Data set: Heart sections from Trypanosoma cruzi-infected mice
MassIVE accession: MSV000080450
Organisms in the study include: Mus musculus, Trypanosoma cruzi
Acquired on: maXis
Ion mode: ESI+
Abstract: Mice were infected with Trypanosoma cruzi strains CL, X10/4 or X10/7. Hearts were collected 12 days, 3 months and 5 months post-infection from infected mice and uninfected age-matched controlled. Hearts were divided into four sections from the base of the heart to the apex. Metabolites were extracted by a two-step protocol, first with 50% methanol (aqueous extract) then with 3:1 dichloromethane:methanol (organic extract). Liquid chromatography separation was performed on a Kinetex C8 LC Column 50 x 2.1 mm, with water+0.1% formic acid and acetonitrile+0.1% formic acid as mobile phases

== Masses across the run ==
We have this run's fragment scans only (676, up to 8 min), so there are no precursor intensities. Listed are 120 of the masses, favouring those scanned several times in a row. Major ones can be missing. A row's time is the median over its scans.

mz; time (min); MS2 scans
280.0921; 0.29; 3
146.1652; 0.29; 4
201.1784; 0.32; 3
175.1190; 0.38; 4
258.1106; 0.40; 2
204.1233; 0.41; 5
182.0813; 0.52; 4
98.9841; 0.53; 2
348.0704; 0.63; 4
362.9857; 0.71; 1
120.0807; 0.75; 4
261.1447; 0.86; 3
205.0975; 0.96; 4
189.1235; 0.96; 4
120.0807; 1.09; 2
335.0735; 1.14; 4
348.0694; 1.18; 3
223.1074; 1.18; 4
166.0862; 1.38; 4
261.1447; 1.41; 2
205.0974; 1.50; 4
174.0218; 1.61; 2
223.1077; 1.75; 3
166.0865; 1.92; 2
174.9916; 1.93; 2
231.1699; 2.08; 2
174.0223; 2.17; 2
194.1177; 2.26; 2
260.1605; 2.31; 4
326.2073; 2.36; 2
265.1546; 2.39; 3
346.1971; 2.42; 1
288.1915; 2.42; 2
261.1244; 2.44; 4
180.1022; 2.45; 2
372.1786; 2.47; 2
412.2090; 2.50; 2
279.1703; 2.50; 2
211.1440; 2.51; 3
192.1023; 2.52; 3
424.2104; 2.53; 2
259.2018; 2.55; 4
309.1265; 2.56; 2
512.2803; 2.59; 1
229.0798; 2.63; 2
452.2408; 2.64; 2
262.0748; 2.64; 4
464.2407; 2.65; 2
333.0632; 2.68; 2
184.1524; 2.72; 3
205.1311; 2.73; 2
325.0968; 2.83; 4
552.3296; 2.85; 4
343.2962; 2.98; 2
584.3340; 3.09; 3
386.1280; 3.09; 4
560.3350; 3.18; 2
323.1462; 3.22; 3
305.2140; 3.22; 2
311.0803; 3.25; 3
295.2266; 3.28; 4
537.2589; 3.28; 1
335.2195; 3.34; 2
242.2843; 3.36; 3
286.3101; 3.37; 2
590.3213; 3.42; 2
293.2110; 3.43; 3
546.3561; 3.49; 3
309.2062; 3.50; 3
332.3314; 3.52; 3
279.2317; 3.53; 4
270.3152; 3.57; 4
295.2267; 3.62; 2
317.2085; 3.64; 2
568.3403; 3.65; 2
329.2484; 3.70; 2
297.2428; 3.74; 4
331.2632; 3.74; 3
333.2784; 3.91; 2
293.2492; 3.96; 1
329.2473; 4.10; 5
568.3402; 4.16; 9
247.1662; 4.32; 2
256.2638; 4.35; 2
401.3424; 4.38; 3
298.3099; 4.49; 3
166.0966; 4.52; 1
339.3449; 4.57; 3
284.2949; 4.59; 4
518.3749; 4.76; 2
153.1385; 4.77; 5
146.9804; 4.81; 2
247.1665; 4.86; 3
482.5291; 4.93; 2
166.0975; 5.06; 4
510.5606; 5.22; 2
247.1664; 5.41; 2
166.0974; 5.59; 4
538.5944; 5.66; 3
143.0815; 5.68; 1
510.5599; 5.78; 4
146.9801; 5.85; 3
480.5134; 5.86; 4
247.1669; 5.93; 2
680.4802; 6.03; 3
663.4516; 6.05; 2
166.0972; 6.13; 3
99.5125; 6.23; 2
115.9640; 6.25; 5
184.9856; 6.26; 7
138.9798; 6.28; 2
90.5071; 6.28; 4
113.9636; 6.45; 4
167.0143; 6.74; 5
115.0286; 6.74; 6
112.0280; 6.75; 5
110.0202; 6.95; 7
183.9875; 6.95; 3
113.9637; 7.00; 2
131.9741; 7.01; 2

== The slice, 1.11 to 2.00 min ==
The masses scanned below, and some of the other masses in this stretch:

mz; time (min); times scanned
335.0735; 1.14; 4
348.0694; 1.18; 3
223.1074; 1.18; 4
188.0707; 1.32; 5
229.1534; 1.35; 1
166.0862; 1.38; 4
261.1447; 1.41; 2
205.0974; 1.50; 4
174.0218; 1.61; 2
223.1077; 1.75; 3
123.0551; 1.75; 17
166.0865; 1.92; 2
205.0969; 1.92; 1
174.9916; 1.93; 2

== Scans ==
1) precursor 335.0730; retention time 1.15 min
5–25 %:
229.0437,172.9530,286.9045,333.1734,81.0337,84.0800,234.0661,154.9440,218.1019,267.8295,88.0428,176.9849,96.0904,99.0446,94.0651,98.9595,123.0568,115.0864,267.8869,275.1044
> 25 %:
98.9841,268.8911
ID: By mass alone: 115.0864 C5H11N2O+, 84.0800 C5H10N+. No confident formula. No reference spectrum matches.

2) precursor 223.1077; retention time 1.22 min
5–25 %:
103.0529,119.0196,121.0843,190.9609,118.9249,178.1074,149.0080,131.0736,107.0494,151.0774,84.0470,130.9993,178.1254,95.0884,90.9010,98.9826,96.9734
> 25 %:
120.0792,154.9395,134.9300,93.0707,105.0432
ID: Best ion formula, uncertain: C11H15N2O3+. Much of the strong signal is not assigned to this ion.

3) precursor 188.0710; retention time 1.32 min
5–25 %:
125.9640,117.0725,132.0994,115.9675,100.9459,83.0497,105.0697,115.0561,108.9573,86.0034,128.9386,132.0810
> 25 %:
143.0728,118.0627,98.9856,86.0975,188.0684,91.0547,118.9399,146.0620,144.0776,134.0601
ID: Composition C11H10NO2+; not identified further. Much of the strong signal is not assigned to this ion.

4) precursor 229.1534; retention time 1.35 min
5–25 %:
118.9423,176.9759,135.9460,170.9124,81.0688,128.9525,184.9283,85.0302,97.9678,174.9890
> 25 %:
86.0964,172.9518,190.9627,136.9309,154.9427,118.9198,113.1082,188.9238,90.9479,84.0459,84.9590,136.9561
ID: By mass alone: 113.1082 C6H13N2+, 86.0964 C5H12N+. Commonly read as 86.0964 (leucine or isoleucine immonium), though other structures fit. No confident formula. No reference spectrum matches.

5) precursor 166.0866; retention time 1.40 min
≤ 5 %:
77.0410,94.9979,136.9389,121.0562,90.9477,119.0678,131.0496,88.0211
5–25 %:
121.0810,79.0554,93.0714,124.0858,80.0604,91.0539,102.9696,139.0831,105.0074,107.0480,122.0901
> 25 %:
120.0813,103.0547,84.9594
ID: [M+H]+ of C9H11NO2, probably Phenylalanine, NC(Cc1ccccc1)C(=O)O. This scan alone may not settle the call. (p = 0.82).
Annotated peaks:
  79.0554 C6H7+ from *c1ccccc1
  91.0539 C7H7+ benzyl/tropylium
  93.0714 C7H9+ from *Cc1ccccc1
  103.0547 C8H7+ (loss of CH5NO2)
  107.0480 C7H7O+ (loss of C2H5NO)
  120.0813 C8H10N+ phenylalanine immonium
Chance of each structure for C9H11NO2 [M+H]+:
  Phenylalanine, NC(Cc1ccccc1)C(=O)O (82%)
  something else (18%)

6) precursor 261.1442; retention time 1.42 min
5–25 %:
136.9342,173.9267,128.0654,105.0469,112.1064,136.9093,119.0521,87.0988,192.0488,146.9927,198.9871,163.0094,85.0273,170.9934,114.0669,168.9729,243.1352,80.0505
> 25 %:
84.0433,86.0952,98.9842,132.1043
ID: C11H21N2O5+; most likely C11H20N2O5 as [M+H]+. No structure assigned. (p = 0.86). Class: Carboxylic acids and derivatives.
Annotated peaks:
  80.0505 C5H6N+ (loss of C6H15NO5)
  84.0433 C4H6NO+ (loss of C7H15NO4)
  85.0273 C4H5O2+ (loss of C7H16N2O3)
  86.0952 C5H12N+ (loss of C6H9NO5)
  243.1352 C11H19N2O4+ (loss of H2O)
Chance of each structure for C11H20N2O5 [M+H]+:
  gamma-Glu-Ile, CCC(C)C(NC(=O)CCC(N)C(=O)O)C(=O)O (5%)
  gamma-Glutamylleucine, CC(C)CC(NC(=O)CCC(N)C(=O)O)C(=O)O (5%)
  Glu-Leu, CC(C)CC(NC(=O)C(N)CCC(=O)O)C(=O)O (4%)
  something else (86%)

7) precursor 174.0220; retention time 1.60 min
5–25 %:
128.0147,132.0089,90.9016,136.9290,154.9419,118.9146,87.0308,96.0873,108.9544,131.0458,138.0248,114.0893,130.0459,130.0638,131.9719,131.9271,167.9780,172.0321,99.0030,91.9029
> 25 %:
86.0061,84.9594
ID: C6H8NO3S+; most likely C6H7NO3S as [M+H]+. No structure assigned.

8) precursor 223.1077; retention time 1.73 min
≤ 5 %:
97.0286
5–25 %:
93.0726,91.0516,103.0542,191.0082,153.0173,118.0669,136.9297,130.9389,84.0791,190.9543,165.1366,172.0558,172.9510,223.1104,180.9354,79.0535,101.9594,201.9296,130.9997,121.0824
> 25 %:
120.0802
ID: C11H15N2O3+; most likely C11H14N2O3 as [M+H]+. No structure assigned. (p = 0.94). Class: Carboxylic acids and derivatives.
Annotated peaks:
  79.0535 C6H7+ (loss of C5H8N2O3)
  91.0516 C2H7N2O2+ (loss of C9H8O)
  97.0286 C5H5O2+ (loss of C6H10N2O)
  103.0542 C8H7+ (loss of C3H8N2O3)
  118.0669 C8H8N+ (loss of C3H7NO3)
  120.0802 C8H10N+ (loss of C3H5NO3)
  223.1104 C11H15N2O3+ (precursor)
Chance of each structure for C11H14N2O3 [M+H]+:
  Glycyl-phenylalanine, NCC(=O)NC(Cc1ccccc1)C(=O)O (8%)
  2-(methylcarbamoylamino)-3-phenylpropanoic acid, CNC(=O)NC(Cc1ccccc1)C(=O)O (6%)
  something else (86%)

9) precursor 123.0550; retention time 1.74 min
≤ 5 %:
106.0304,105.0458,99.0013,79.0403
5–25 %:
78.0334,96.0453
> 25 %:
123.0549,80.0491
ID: Best structure, with high confidence: Nicotinamide, NC(=O)c1cccnc1 (C6H6N2O, [M+H]+). (p = 0.91). Class: Pyridines and derivatives.
Annotated peaks:
  78.0334 C5H4N+ (loss of CH3NO)
  80.0491 C5H6N+ (loss of HNCO)
  96.0453 C5H6NO+ (loss of HCN)
  106.0304 C6H4NO+ (loss of NH3)
  123.0549 C6H7N2O+ (precursor)
Chance of each structure for C6H6N2O [M+H]+:
  Nicotinamide, NC(=O)c1cccnc1 (91%)
  something else (9%)

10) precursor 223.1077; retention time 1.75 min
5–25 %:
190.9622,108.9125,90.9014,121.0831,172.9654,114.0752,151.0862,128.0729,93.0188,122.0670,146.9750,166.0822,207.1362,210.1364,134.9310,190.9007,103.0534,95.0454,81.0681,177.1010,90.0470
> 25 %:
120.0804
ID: C11H15N2O3+; most likely C11H14N2O3 as [M+H]+. No structure assigned. Much of the strong signal is not assigned to this ion.

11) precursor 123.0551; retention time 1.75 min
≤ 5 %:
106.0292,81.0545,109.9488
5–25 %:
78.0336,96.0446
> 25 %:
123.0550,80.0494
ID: Best structure, with high confidence: Nicotinamide, NC(=O)c1cccnc1 (C6H6N2O, [M+H]+). (p = 0.90). Class: Pyridines and derivatives.
Annotated peaks:
  78.0336 C5H4N+ (loss of CH3NO)
  80.0494 C5H6N+ (loss of HNCO)
  96.0446 C5H6NO+ (loss of HCN)
  106.0292 C6H4NO+ (loss of NH3)
  123.0550 C6H7N2O+ (precursor)
Chance of each structure for C6H6N2O [M+H]+:
  Nicotinamide, NC(=O)c1cccnc1 (90%)
  something else (10%)

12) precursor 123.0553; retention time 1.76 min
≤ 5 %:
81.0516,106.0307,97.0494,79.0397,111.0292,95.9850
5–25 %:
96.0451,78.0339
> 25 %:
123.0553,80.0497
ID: Best structure, with high confidence: Nicotinamide, NC(=O)c1cccnc1 (C6H6N2O, [M+H]+). (p = 0.91). Class: Pyridines and derivatives.
Annotated peaks:
  78.0339 C5H4N+ (loss of CH3NO)
  80.0497 C5H6N+ (loss of HNCO)
  96.0451 C5H6NO+ (loss of HCN)
  123.0553 C6H7N2O+ (precursor)
Chance of each structure for C6H6N2O [M+H]+:
  Nicotinamide, NC(=O)c1cccnc1 (91%)
  something else (9%)

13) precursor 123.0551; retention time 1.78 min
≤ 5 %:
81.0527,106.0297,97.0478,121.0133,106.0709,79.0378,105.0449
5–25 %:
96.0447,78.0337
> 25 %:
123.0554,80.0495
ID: Best structure, with high confidence: Nicotinamide, NC(=O)c1cccnc1 (C6H6N2O, [M+H]+). (p = 0.91). Class: Pyridines and derivatives.
Annotated peaks:
  78.0337 C5H4N+ (loss of CH3NO)
  80.0495 C5H6N+ (loss of HNCO)
  96.0447 C5H6NO+ (loss of HCN)
  106.0297 C6H4NO+ (loss of NH3)
  123.0554 C6H7N2O+ (precursor)
Chance of each structure for C6H6N2O [M+H]+:
  Nicotinamide, NC(=O)c1cccnc1 (91%)
  something else (9%)

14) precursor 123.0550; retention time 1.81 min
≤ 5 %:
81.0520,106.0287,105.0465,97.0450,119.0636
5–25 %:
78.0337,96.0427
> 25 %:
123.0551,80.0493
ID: Best structure, with high confidence: Nicotinamide, NC(=O)c1cccnc1 (C6H6N2O, [M+H]+). (p = 0.91). Class: Pyridines and derivatives.
Annotated peaks:
  78.0337 C5H4N+ (loss of CH3NO)
  80.0493 C5H6N+ (loss of HNCO)
  123.0551 C6H7N2O+ (precursor)
Chance of each structure for C6H6N2O [M+H]+:
  Nicotinamide, NC(=O)c1cccnc1 (91%)
  something else (9%)

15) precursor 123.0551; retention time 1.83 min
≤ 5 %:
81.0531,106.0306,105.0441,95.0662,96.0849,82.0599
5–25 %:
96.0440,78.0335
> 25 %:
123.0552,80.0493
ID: Best structure, with high confidence: Nicotinamide, NC(=O)c1cccnc1 (C6H6N2O, [M+H]+). (p = 0.91). Class: Pyridines and derivatives.
Annotated peaks:
  78.0335 C5H4N+ (loss of CH3NO)
  80.0493 C5H6N+ (loss of HNCO)
  96.0440 C5H6NO+ (loss of HCN)
  123.0552 C6H7N2O+ (precursor)
Chance of each structure for C6H6N2O [M+H]+:
  Nicotinamide, NC(=O)c1cccnc1 (91%)
  something else (9%)

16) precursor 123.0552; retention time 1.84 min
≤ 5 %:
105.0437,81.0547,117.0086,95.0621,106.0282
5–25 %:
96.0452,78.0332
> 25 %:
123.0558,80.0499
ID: Best structure, with high confidence: Nicotinamide, NC(=O)c1cccnc1 (C6H6N2O, [M+H]+). (p = 0.91). Class: Pyridines and derivatives.
Annotated peaks:
  78.0332 C5H4N+ (loss of CH3NO)
  80.0499 C5H6N+ (loss of HNCO)
  96.0452 C5H6NO+ (loss of HCN)
  105.0437 C6H5N2+ (loss of H2O)
  123.0558 C6H7N2O+ (precursor)
Chance of each structure for C6H6N2O [M+H]+:
  Nicotinamide, NC(=O)c1cccnc1 (91%)
  something else (9%)

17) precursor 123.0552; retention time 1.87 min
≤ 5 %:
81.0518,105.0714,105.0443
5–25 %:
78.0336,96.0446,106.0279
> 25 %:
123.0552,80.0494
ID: Best structure, with high confidence: Nicotinamide, NC(=O)c1cccnc1 (C6H6N2O, [M+H]+). (p = 0.91). Class: Pyridines and derivatives.
Annotated peaks:
  78.0336 C5H4N+ (loss of CH3NO)
  80.0494 C5H6N+ (loss of HNCO)
  96.0446 C5H6NO+ (loss of HCN)
  106.0279 C6H4NO+ (loss of NH3)
  123.0552 C6H7N2O+ (precursor)
Chance of each structure for C6H6N2O [M+H]+:
  Nicotinamide, NC(=O)c1cccnc1 (91%)
  something else (9%)

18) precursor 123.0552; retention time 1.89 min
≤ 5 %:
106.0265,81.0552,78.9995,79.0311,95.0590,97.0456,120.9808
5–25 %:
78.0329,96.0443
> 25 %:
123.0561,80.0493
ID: Best structure, with high confidence: Nicotinamide, NC(=O)c1cccnc1 (C6H6N2O, [M+H]+). (p = 0.90). Class: Pyridines and derivatives.
Annotated peaks:
  78.0329 C5H4N+ (loss of CH3NO)
  80.0493 C5H6N+ (loss of HNCO)
  96.0443 C5H6NO+ (loss of HCN)
  123.0561 C6H7N2O+ (precursor)
Chance of each structure for C6H6N2O [M+H]+:
  Nicotinamide, NC(=O)c1cccnc1 (90%)
  something else (10%)

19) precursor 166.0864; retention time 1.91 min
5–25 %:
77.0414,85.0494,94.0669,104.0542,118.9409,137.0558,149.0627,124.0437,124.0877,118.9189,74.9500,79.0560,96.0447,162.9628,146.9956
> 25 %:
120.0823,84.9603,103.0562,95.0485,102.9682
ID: Composition C9H12NO2+; not identified further. This scan alone may not settle the call. Much of the strong signal is not assigned to this ion.

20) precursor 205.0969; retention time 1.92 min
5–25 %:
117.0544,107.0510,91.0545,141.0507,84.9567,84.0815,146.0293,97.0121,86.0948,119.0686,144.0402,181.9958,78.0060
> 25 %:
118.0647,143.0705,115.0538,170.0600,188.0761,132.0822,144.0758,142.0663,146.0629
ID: [M+H]+ of C11H12N2O2, probably Tryptophan, NC(Cc1c[nH]c2ccccc12)C(=O)O. (p = 0.79). Class: Indoles and derivatives. This scan alone may not settle the call.
Annotated peaks:
  84.0815 C5H10N+ (loss of C6H3NO2)
  91.0545 C7H7+ (loss of C4H6N2O2)
  115.0538 C9H7+ (loss of C2H6N2O2)
  118.0647 C8H8N+ from *c1c[nH]c2ccccc12
  132.0822 C9H10N+ from *Cc1c[nH]c2ccccc12
  142.0663 C10H8N+ (loss of CH5NO2)
  170.0600 C11H8NO+ (loss of H2O + NH3)
Chance of each structure for C11H12N2O2 [M+H]+:
  Tryptophan, NC(Cc1c[nH]c2ccccc12)C(=O)O (79%)
  something else (21%)

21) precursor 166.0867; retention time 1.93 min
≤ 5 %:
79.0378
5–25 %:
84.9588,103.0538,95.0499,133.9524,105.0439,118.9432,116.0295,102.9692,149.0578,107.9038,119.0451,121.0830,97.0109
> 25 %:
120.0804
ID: C9H12NO2+; most likely C9H11NO2 as [M+H]+. No structure assigned. (p = 0.93).
Annotated peaks:
  95.0499 C6H7O+ (loss of C3H5NO)
  103.0538 C8H7+ (loss of CH5NO2)
  120.0804 C8H10N+ (loss of CH2O2)

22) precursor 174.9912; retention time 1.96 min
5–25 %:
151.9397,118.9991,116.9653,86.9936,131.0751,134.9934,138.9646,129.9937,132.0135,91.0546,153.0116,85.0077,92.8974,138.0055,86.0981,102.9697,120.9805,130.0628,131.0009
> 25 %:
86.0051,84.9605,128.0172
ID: Reads as inorganic or metal-containing ion. This scan alone may not settle the call. (p = 0.72)

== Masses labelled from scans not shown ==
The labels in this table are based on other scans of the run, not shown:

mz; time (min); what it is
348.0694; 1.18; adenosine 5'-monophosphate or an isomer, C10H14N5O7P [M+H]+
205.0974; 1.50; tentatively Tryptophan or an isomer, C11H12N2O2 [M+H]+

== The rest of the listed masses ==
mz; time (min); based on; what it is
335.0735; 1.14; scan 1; unlabelled
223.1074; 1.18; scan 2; tentatively C11H15N2O3+ (the spectrum may be mixed)
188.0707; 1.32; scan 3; probably C11H10NO2+ (the spectrum may be mixed)
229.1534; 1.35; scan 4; unlabelled
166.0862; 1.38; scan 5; likely Phenylalanine, C9H11NO2 [M+H]+
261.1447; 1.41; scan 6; probably C11H20N2O5 [M+H]+
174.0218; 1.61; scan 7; probably C6H7NO3S [M+H]+
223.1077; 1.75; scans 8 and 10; probably C11H14N2O3 [M+H]+
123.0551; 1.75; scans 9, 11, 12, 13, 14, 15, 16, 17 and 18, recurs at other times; Nicotinamide, C6H6N2O [M+H]+ (perhaps background, or a peak's tail)
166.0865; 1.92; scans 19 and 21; probably C9H11NO2 [M+H]+
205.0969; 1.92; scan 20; likely Tryptophan, C11H12N2O2 [M+H]+
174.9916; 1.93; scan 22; probably an inorganic or metal-containing ion